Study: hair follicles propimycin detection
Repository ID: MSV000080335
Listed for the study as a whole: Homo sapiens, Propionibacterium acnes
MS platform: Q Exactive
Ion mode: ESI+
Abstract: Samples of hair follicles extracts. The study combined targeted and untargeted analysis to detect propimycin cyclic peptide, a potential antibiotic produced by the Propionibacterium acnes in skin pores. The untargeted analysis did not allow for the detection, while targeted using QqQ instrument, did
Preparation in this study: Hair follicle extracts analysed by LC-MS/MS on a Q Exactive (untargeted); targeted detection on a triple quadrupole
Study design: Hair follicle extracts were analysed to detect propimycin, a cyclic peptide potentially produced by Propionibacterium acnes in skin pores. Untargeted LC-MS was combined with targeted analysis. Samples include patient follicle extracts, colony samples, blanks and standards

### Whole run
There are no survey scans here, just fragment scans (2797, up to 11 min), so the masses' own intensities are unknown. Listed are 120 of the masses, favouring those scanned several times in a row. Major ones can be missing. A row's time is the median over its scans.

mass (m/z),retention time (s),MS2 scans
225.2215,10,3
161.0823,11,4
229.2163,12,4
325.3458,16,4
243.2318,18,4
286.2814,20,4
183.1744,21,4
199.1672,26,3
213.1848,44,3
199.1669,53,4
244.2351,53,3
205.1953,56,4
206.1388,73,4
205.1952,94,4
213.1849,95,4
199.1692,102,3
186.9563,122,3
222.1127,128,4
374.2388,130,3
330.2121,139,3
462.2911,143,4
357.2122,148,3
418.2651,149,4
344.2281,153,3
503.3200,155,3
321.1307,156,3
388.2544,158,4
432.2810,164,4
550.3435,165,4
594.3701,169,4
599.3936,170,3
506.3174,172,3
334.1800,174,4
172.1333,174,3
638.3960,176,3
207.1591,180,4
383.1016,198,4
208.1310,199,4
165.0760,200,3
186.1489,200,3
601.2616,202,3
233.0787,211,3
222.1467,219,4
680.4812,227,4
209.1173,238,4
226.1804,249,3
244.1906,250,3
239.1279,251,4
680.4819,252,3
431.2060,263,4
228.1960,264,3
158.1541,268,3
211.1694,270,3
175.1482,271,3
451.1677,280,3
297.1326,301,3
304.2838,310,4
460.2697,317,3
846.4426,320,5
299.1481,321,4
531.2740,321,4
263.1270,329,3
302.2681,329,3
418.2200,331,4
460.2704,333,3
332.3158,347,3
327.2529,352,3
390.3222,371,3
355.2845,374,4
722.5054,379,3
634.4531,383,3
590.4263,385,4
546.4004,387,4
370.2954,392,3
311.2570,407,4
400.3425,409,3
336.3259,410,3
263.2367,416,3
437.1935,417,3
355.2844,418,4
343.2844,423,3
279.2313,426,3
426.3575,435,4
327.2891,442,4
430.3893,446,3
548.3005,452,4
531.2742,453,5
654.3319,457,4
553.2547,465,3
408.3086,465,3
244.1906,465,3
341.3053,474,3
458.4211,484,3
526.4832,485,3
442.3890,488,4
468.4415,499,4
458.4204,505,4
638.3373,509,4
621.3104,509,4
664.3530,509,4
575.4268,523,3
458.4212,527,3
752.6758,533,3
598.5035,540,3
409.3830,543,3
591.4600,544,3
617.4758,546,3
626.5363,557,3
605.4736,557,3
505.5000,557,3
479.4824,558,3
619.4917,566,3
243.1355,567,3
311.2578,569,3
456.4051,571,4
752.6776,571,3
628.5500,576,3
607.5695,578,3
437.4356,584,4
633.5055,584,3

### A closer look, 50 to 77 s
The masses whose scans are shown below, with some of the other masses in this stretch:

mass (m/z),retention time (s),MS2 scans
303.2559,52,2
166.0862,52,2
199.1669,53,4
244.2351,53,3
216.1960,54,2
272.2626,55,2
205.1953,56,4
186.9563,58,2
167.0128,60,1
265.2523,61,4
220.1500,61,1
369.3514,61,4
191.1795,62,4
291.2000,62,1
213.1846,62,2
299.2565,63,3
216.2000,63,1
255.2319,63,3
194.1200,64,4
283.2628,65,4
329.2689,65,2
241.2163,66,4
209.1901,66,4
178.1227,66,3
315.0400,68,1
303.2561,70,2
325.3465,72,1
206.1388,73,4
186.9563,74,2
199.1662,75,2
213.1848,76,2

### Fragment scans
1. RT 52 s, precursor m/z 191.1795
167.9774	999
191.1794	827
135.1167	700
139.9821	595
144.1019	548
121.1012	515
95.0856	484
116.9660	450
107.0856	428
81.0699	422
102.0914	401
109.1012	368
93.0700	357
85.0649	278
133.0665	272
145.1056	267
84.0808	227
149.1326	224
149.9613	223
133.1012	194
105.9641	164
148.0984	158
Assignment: Mass differences fit C3H6 to 149.1326. Fragments with one fitting formula: 149.1326 C11H17+, 133.1012 C10H13+, 109.1012 C8H13+, 107.0856 C8H11+, 95.0856 C7H11+, 93.0700 C7H9+, 81.0699 C6H9+.

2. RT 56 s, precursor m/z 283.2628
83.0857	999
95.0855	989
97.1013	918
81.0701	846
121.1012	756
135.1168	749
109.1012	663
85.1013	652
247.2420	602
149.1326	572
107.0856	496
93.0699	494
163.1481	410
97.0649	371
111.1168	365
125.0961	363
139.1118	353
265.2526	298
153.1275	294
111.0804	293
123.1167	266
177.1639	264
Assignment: Tentative: FA 18:1 (C18H34O2, [M+H]+). Belongs to fatty acid.
Peak assignments: 265.2526 C18H33O+ (H2O lost); 247.2420 C18H31+ (2 H2O lost); 149.1326 C11H17+; 139.1118 C9H15O+; 125.0961 C8H13O+; 111.1168 C8H15+; 111.0804 C7H11O+; 109.1012 C8H13+; 107.0856 C8H11+; 97.1013 C7H13+; 97.0649 C6H9O+; 95.0855 C7H11+; 93.0699 C7H9+; 85.1013 C6H13+; 83.0857 C6H11+; 81.0701 C6H9+

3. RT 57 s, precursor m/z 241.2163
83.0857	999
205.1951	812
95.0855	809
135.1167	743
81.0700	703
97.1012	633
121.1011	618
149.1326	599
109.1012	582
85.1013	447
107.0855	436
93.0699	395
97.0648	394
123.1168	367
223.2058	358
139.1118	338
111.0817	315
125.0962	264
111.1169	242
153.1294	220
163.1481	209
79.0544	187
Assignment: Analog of Lactobacillic acid (CCCCCCC1CC1CCCCCCCCCC(=O)O); mass difference -56.0626, -C4H8. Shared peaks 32, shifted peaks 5. That gives C15H28O2 ([M+H]+).
Peak assignments: 223.2058 C15H27O+ (H2O lost); 205.1951 C15H25+ (2 H2O lost); 163.1481 C12H19+; 139.1118 C9H15O+; 125.0962 C8H13O+; 111.1169 C8H15+; 109.1012 C8H13+; 107.0855 C8H11+; 97.1012 C7H13+; 97.0648 C6H9O+; 95.0855 C7H11+; 93.0699 C7H9+; 85.1013 C6H13+; 83.0857 C6H11+; 81.0700 C6H9+; 79.0544 C6H7+

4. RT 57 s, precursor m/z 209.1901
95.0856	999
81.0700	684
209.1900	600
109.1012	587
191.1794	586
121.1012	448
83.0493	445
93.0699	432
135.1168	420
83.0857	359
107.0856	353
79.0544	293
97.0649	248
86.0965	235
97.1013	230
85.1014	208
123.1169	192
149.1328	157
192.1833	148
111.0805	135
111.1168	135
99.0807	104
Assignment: Formula only (level 4): ion C14H25O+; adduct uncertain.
Peak assignments: 209.1900 precursor; 191.1794 C14H23+ (H2O lost); 149.1328 C11H17+ (C3H8O lost); 111.1168 C8H15+ (C6H10O lost); 111.0805 C7H11O+ (C7H14 lost); 109.1012 C8H13+; 107.0856 C8H11+; 99.0807 C6H11O+; 97.1013 C7H13+; 97.0649 C6H9O+; 95.0856 C7H11+; 93.0699 C7H9+; 85.1014 C6H13+; 83.0857 C6H11+; 83.0493 C5H7O+; 81.0700 C6H9+; 79.0544 C6H7+

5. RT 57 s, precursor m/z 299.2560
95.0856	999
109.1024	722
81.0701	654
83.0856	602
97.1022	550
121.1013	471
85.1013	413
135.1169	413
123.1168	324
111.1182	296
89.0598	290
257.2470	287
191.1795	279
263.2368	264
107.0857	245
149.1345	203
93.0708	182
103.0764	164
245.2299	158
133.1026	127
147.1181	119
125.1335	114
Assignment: Tentative composition C18H35O3+.
Peak assignments: 263.2368 C18H31O+ (2 H2O lost); 257.2470 C16H33O2+ (C2H2O lost); 107.0857 C8H11+; 95.0856 C7H11+; 93.0708 C7H9+; 85.1013 C6H13+; 83.0856 C6H11+; 81.0701 C6H9+

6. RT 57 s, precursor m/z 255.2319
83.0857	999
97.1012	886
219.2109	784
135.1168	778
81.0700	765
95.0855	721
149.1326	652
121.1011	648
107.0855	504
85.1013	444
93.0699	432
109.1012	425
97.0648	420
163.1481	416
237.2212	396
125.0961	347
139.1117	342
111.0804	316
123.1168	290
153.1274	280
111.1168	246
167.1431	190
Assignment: Ion formula C16H31O2+; adduct and structure open. Likely class: Fatty Acyls.
Peak assignments: 237.2212 C16H29O+ (H2O lost); 219.2109 C16H27+ (2 H2O lost); 167.1431 C11H19O+ (C5H12O lost); 153.1274 C10H17O+; 139.1117 C9H15O+; 125.0961 C8H13O+; 111.1168 C8H15+; 111.0804 C7H11O+; 109.1012 C8H13+; 107.0855 C8H11+; 97.1012 C7H13+; 97.0648 C6H9O+; 95.0855 C7H11+; 93.0699 C7H9+; 85.1013 C6H13+; 83.0857 C6H11+; 81.0700 C6H9+

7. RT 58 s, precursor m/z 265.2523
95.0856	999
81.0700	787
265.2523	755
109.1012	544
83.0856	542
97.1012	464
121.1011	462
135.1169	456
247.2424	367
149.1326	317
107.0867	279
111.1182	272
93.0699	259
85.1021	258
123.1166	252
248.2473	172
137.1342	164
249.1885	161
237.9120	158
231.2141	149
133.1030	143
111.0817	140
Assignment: Ion formula C18H33O+; adduct and structure open.
Peak assignments: 265.2523 precursor; 247.2424 C18H31+ (H2O lost); 149.1326 C11H17+; 109.1012 C8H13+; 97.1012 C7H13+; 95.0856 C7H11+; 93.0699 C7H9+; 85.1021 C6H13+; 83.0856 C6H11+; 81.0700 C6H9+

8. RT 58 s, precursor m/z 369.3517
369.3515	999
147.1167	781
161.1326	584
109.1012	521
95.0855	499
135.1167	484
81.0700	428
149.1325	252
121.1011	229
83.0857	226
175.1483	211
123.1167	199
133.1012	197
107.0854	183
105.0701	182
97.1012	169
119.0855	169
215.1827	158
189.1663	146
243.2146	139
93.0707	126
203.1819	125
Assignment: Ion formula C27H45+; adduct and structure open. Likely class: Steroids and steroid derivatives.
Peak assignments: 369.3515 precursor; 175.1483 C13H19+; 161.1326 C12H17+; 149.1325 C11H17+; 147.1167 C11H15+; 133.1012 C10H13+; 119.0855 C9H11+; 109.1012 C8H13+; 107.0854 C8H11+; 105.0701 C8H9+; 97.1012 C7H13+; 95.0855 C7H11+; 93.0707 C7H9+; 83.0857 C6H11+; 81.0700 C6H9+

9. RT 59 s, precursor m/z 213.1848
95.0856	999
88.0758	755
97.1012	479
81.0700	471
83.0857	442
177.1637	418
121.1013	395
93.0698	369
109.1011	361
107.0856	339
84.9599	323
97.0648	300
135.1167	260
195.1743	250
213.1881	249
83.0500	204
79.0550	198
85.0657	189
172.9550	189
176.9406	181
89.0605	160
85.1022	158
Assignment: Likely formula C13H24O2 ([M+H]+, ion C13H25O2+).
Peak assignments: 195.1743 C13H23O+ (H2O lost); 177.1637 C13H21+ (2 H2O lost); 109.1011 C8H13+; 107.0856 C8H11+; 97.1012 C7H13+; 97.0648 C6H9O+; 95.0856 C7H11+; 93.0698 C7H9+; 85.1022 C6H13+; 85.0657 C5H9O+; 83.0857 C6H11+; 83.0500 C5H7O+; 81.0700 C6H9+; 79.0550 C6H7+

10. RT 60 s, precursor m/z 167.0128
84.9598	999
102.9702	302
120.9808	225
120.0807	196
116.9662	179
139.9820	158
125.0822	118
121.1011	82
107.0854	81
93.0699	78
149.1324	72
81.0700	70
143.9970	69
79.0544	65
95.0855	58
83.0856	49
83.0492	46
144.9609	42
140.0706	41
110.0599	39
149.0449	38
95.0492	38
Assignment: Likely inorganic or metal-containing ion.

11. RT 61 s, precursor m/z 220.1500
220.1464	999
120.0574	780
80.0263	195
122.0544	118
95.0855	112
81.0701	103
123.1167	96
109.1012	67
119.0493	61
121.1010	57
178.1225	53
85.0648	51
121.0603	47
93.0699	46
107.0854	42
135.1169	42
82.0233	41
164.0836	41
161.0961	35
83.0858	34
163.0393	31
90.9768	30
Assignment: Unassigned.

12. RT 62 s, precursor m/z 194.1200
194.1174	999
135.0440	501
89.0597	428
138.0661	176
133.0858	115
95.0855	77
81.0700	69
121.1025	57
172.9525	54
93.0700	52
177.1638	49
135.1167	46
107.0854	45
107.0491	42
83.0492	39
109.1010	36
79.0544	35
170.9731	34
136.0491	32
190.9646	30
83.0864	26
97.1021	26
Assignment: Ion formula C11H16NO2+; adduct and structure open.
Peak assignments: 194.1174 precursor; 135.0440 C8H7O2+ (C3H9N lost); 109.1010 C8H13+ (C3H3NO2 lost); 107.0854 C8H11+ (C3H5NO2 lost); 107.0491 C7H7O+ (C4H9NO lost); 97.1021 C7H13+ (C4H3NO2 lost); 95.0855 C7H11+ (C4H5NO2 lost); 93.0700 C7H9+; 83.0864 C6H11+; 83.0492 C5H7O+; 81.0700 C6H9+; 79.0544 C6H7+

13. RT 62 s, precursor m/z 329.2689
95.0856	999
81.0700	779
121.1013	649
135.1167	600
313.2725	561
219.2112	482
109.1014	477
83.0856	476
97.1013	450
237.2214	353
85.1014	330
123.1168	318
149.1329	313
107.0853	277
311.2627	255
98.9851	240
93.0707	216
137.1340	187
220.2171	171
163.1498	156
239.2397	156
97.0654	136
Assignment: Likely formula C19H36O4 ([M+H]+, ion C19H37O4+). Likely class: Glycerolipids.
Peak assignments: 237.2214 C16H29O+ (C3H8O3 lost); 219.2112 C16H27+; 149.1329 C11H17+; 109.1014 C8H13+; 107.0853 C8H11+; 97.1013 C7H13+; 97.0654 C6H9O+; 95.0856 C7H11+; 93.0707 C7H9+; 85.1014 C6H13+; 83.0856 C6H11+; 81.0700 C6H9+

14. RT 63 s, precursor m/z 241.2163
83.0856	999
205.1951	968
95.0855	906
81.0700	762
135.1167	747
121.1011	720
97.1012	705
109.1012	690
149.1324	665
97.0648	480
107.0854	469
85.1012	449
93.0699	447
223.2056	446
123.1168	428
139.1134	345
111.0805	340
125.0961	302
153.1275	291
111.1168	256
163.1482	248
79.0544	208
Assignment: Level 3: related to the [M+H]+ ion of Lactobacillic acid, CCCCCCC1CC1CCCCCCCCCC(=O)O, with -C4H8 (-56.0626 Da). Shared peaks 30, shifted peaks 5. Likely C15H28O2, observed as [M+H]+. Treat the relationship as a lead only.
Peak assignments: 223.2056 C15H27O+ (H2O lost); 205.1951 C15H25+ (2 H2O lost); 163.1482 C12H19+; 153.1275 C10H17O+ (C5H12O lost); 125.0961 C8H13O+; 111.1168 C8H15+; 111.0805 C7H11O+; 109.1012 C8H13+; 107.0854 C8H11+; 97.1012 C7H13+; 97.0648 C6H9O+; 95.0855 C7H11+; 93.0699 C7H9+; 85.1012 C6H13+; 83.0856 C6H11+; 81.0700 C6H9+; 79.0544 C6H7+

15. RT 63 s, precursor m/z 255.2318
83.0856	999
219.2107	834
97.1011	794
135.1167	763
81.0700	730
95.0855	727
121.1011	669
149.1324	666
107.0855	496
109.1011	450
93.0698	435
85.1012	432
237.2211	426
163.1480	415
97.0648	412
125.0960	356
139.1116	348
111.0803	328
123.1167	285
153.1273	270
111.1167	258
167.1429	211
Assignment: Ion formula C16H31O2+; adduct and structure open. Likely class: Fatty Acyls.
Peak assignments: 237.2211 C16H29O+ (H2O lost); 219.2107 C16H27+ (2 H2O lost); 167.1429 C11H19O+ (C5H12O lost); 153.1273 C10H17O+; 139.1116 C9H15O+; 125.0960 C8H13O+; 111.1167 C8H15+; 111.0803 C7H11O+; 109.1011 C8H13+; 107.0855 C8H11+; 97.1011 C7H13+; 97.0648 C6H9O+; 95.0855 C7H11+; 93.0698 C7H9+; 85.1012 C6H13+; 83.0856 C6H11+; 81.0700 C6H9+

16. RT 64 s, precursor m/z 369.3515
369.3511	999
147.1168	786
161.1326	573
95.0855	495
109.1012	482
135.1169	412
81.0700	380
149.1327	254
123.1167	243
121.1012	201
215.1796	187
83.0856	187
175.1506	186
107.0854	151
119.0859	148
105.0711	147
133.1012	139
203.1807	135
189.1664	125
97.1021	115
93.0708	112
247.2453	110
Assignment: Ion formula C27H45+; adduct and structure open. Likely class: Steroids and steroid derivatives.
Peak assignments: 369.3511 precursor; 215.1796 C16H23+; 161.1326 C12H17+; 149.1327 C11H17+; 147.1168 C11H15+; 133.1012 C10H13+; 119.0859 C9H11+; 109.1012 C8H13+; 107.0854 C8H11+; 97.1021 C7H13+; 95.0855 C7H11+; 93.0708 C7H9+; 83.0856 C6H11+; 81.0700 C6H9+

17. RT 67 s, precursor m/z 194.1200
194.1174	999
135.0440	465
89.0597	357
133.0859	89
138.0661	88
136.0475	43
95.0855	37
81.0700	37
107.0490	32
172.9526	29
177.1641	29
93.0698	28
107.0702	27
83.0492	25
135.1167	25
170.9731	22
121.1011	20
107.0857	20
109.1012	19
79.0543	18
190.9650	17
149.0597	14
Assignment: Ion formula C11H16NO2+; adduct and structure open.
Peak assignments: 194.1174 precursor; 135.0440 C8H7O2+ (C3H9N lost); 109.1012 C8H13+ (C3H3NO2 lost); 107.0857 C8H11+ (C3H5NO2 lost); 107.0490 C7H7O+ (C4H9NO lost); 95.0855 C7H11+ (C4H5NO2 lost); 93.0698 C7H9+; 83.0492 C5H7O+; 81.0700 C6H9+

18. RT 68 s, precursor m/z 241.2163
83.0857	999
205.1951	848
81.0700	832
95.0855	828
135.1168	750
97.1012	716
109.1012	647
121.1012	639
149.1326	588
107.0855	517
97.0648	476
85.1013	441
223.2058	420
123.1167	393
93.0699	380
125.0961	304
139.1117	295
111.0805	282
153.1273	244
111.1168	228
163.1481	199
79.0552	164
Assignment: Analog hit: Lactobacillic acid | CCCCCCC1CC1CCCCCCCCCC(=O)O | [M+H]+ | delta -56.0626 | -C4H8. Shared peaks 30, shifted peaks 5. Likely C15H28O2, observed as [M+H]+. The link is tentative.
Peak assignments: 223.2058 C15H27O+ (H2O lost); 205.1951 C15H25+ (2 H2O lost); 163.1481 C12H19+; 153.1273 C10H17O+ (C5H12O lost); 139.1117 C9H15O+; 125.0961 C8H13O+; 111.1168 C8H15+; 111.0805 C7H11O+; 109.1012 C8H13+; 107.0855 C8H11+; 97.1012 C7H13+; 97.0648 C6H9O+; 95.0855 C7H11+; 93.0699 C7H9+; 85.1013 C6H13+; 83.0857 C6H11+; 81.0700 C6H9+; 79.0552 C6H7+

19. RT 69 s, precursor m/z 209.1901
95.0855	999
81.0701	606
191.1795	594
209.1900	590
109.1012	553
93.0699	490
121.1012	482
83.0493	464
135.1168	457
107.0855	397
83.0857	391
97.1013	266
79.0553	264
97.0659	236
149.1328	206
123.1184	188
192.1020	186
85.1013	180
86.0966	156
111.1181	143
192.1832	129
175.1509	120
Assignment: Level 4: C14H25O+.
Peak assignments: 209.1900 precursor; 191.1795 C14H23+ (H2O lost); 149.1328 C11H17+ (C3H8O lost); 109.1012 C8H13+; 107.0855 C8H11+; 97.1013 C7H13+; 95.0855 C7H11+; 93.0699 C7H9+; 85.1013 C6H13+; 83.0857 C6H11+; 83.0493 C5H7O+; 81.0701 C6H9+

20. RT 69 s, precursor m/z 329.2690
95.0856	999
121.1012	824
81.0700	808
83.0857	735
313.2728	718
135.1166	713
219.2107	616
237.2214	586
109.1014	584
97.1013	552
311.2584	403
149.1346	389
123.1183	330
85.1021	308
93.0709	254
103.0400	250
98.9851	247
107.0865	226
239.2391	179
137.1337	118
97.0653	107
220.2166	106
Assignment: [M+H]+ of MG 16:1, C19H36O4.
Peak assignments: 311.2584 C19H35O3+ (H2O lost); 237.2214 C16H29O+ (C3H8O3 lost); 219.2107 C16H27+; 109.1014 C8H13+; 97.1013 C7H13+; 97.0653 C6H9O+; 95.0856 C7H11+; 93.0709 C7H9+; 85.1021 C6H13+; 83.0857 C6H11+; 81.0700 C6H9+

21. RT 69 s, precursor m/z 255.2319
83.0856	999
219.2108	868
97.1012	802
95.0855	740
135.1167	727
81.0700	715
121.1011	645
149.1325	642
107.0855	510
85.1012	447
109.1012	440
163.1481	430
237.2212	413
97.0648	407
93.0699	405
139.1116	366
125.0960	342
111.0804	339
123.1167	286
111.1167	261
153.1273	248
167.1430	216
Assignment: Ion formula C16H31O2+; adduct and structure open. Likely class: Fatty Acyls.
Peak assignments: 237.2212 C16H29O+ (H2O lost); 219.2108 C16H27+ (2 H2O lost); 167.1430 C11H19O+ (C5H12O lost); 153.1273 C10H17O+; 139.1116 C9H15O+; 125.0960 C8H13O+; 111.1167 C8H15+; 111.0804 C7H11O+; 109.1012 C8H13+; 107.0855 C8H11+; 97.1012 C7H13+; 97.0648 C6H9O+; 95.0855 C7H11+; 93.0699 C7H9+; 85.1012 C6H13+; 83.0856 C6H11+; 81.0700 C6H9+

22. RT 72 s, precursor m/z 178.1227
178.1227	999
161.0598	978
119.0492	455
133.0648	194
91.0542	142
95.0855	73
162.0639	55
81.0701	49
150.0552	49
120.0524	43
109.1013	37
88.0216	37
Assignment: Ion formula C11H16NO+; adduct and structure open.

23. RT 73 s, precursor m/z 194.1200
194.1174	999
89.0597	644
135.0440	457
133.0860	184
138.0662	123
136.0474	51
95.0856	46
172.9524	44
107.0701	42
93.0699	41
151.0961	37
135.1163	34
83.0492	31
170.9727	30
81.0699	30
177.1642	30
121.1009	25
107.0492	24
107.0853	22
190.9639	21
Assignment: Ion formula C11H16NO2+; adduct and structure open.
Peak assignments: 194.1174 precursor; 135.0440 C8H7O2+ (C3H9N lost); 95.0856 C7H11+ (C4H5NO2 lost); 93.0699 C7H9+; 83.0492 C5H7O+; 81.0699 C6H9+

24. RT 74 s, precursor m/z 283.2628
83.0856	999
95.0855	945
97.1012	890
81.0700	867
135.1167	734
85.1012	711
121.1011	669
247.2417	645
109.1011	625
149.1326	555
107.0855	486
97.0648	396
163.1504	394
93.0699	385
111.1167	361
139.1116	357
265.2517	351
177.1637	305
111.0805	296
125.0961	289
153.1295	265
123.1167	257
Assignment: Ion formula C18H35O2+; adduct and structure open.
Peak assignments: 265.2517 C18H33O+ (H2O lost); 247.2417 C18H31+ (2 H2O lost); 149.1326 C11H17+; 139.1116 C9H15O+; 125.0961 C8H13O+; 111.1167 C8H15+; 111.0805 C7H11O+; 109.1011 C8H13+; 107.0855 C8H11+; 97.1012 C7H13+; 97.0648 C6H9O+; 95.0855 C7H11+; 93.0699 C7H9+; 85.1012 C6H13+; 83.0856 C6H11+; 81.0700 C6H9+

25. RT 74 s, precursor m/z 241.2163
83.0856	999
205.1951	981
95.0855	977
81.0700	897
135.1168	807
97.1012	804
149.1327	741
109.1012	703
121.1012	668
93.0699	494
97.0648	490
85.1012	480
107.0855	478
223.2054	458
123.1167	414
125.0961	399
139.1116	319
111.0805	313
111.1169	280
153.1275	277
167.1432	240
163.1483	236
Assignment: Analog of Lactobacillic acid (CCCCCCC1CC1CCCCCCCCCC(=O)O); mass difference -56.0626, -C4H8. (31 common, 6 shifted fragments) So [M+H]+ of C15H28O2.
Peak assignments: 223.2054 C15H27O+ (H2O lost); 205.1951 C15H25+ (2 H2O lost); 167.1432 C11H19O+ (C4H10O lost); 163.1483 C12H19+; 153.1275 C10H17O+ (C5H12O lost); 139.1116 C9H15O+; 125.0961 C8H13O+; 111.1169 C8H15+; 111.0805 C7H11O+; 109.1012 C8H13+; 107.0855 C8H11+; 97.1012 C7H13+; 97.0648 C6H9O+; 95.0855 C7H11+; 93.0699 C7H9+; 85.1012 C6H13+; 83.0856 C6H11+; 81.0700 C6H9+

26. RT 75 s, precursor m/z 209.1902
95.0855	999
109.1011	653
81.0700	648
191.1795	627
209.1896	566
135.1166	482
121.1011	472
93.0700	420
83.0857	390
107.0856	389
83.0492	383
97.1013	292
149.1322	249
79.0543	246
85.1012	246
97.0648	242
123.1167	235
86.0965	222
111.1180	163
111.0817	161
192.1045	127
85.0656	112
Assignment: Level 4: C14H25O+.
Peak assignments: 209.1896 precursor; 191.1795 C14H23+ (H2O lost); 149.1322 C11H17+ (C3H8O lost); 109.1011 C8H13+; 107.0856 C8H11+; 97.1013 C7H13+; 97.0648 C6H9O+; 95.0855 C7H11+; 93.0700 C7H9+; 85.1012 C6H13+; 85.0656 C5H9O+; 83.0857 C6H11+; 83.0492 C5H7O+; 81.0700 C6H9+; 79.0543 C6H7+

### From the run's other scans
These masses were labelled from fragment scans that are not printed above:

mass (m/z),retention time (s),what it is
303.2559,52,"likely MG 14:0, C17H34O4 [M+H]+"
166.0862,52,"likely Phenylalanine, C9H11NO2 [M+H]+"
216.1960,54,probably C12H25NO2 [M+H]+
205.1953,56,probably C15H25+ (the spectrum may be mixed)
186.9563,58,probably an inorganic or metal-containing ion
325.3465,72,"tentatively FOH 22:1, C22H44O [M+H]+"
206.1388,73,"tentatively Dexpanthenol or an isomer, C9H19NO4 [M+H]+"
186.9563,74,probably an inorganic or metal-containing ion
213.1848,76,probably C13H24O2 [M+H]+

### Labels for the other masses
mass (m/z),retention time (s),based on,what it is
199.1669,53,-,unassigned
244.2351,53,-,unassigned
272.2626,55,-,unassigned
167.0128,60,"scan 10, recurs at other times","probably an inorganic or metal-containing ion (perhaps background, or a peak's tail)"
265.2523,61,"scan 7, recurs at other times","C18H33O+ (perhaps background, or a peak's tail)"
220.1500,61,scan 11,unassigned
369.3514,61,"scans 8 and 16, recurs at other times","C27H45+ (perhaps background, or a peak's tail)"
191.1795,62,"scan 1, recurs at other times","unassigned (perhaps background, or a peak's tail)"
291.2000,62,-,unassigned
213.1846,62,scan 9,probably C13H24O2 [M+H]+
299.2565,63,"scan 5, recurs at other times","tentatively C18H35O3+ (perhaps background, or a peak's tail)"
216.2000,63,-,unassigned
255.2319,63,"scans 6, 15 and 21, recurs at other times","C16H31O2+ (perhaps background, or a peak's tail)"
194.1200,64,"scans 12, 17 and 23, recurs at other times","C11H16NO2+ (perhaps background, or a peak's tail)"
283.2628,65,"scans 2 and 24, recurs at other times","tentatively FA 18:1 or an isomer, C18H34O2 [M+H]+ (perhaps background, or a peak's tail)"
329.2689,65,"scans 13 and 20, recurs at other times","MG 16:1, C19H36O4 [M+H]+ (perhaps background, or a peak's tail)"
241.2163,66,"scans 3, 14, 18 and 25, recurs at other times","probably C15H28O2 [M+H]+ (perhaps background, or a peak's tail)"
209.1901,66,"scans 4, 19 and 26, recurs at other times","C14H25O+ (perhaps background, or a peak's tail)"
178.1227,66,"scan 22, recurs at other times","probably C11H16NO+ (perhaps background, or a peak's tail)"
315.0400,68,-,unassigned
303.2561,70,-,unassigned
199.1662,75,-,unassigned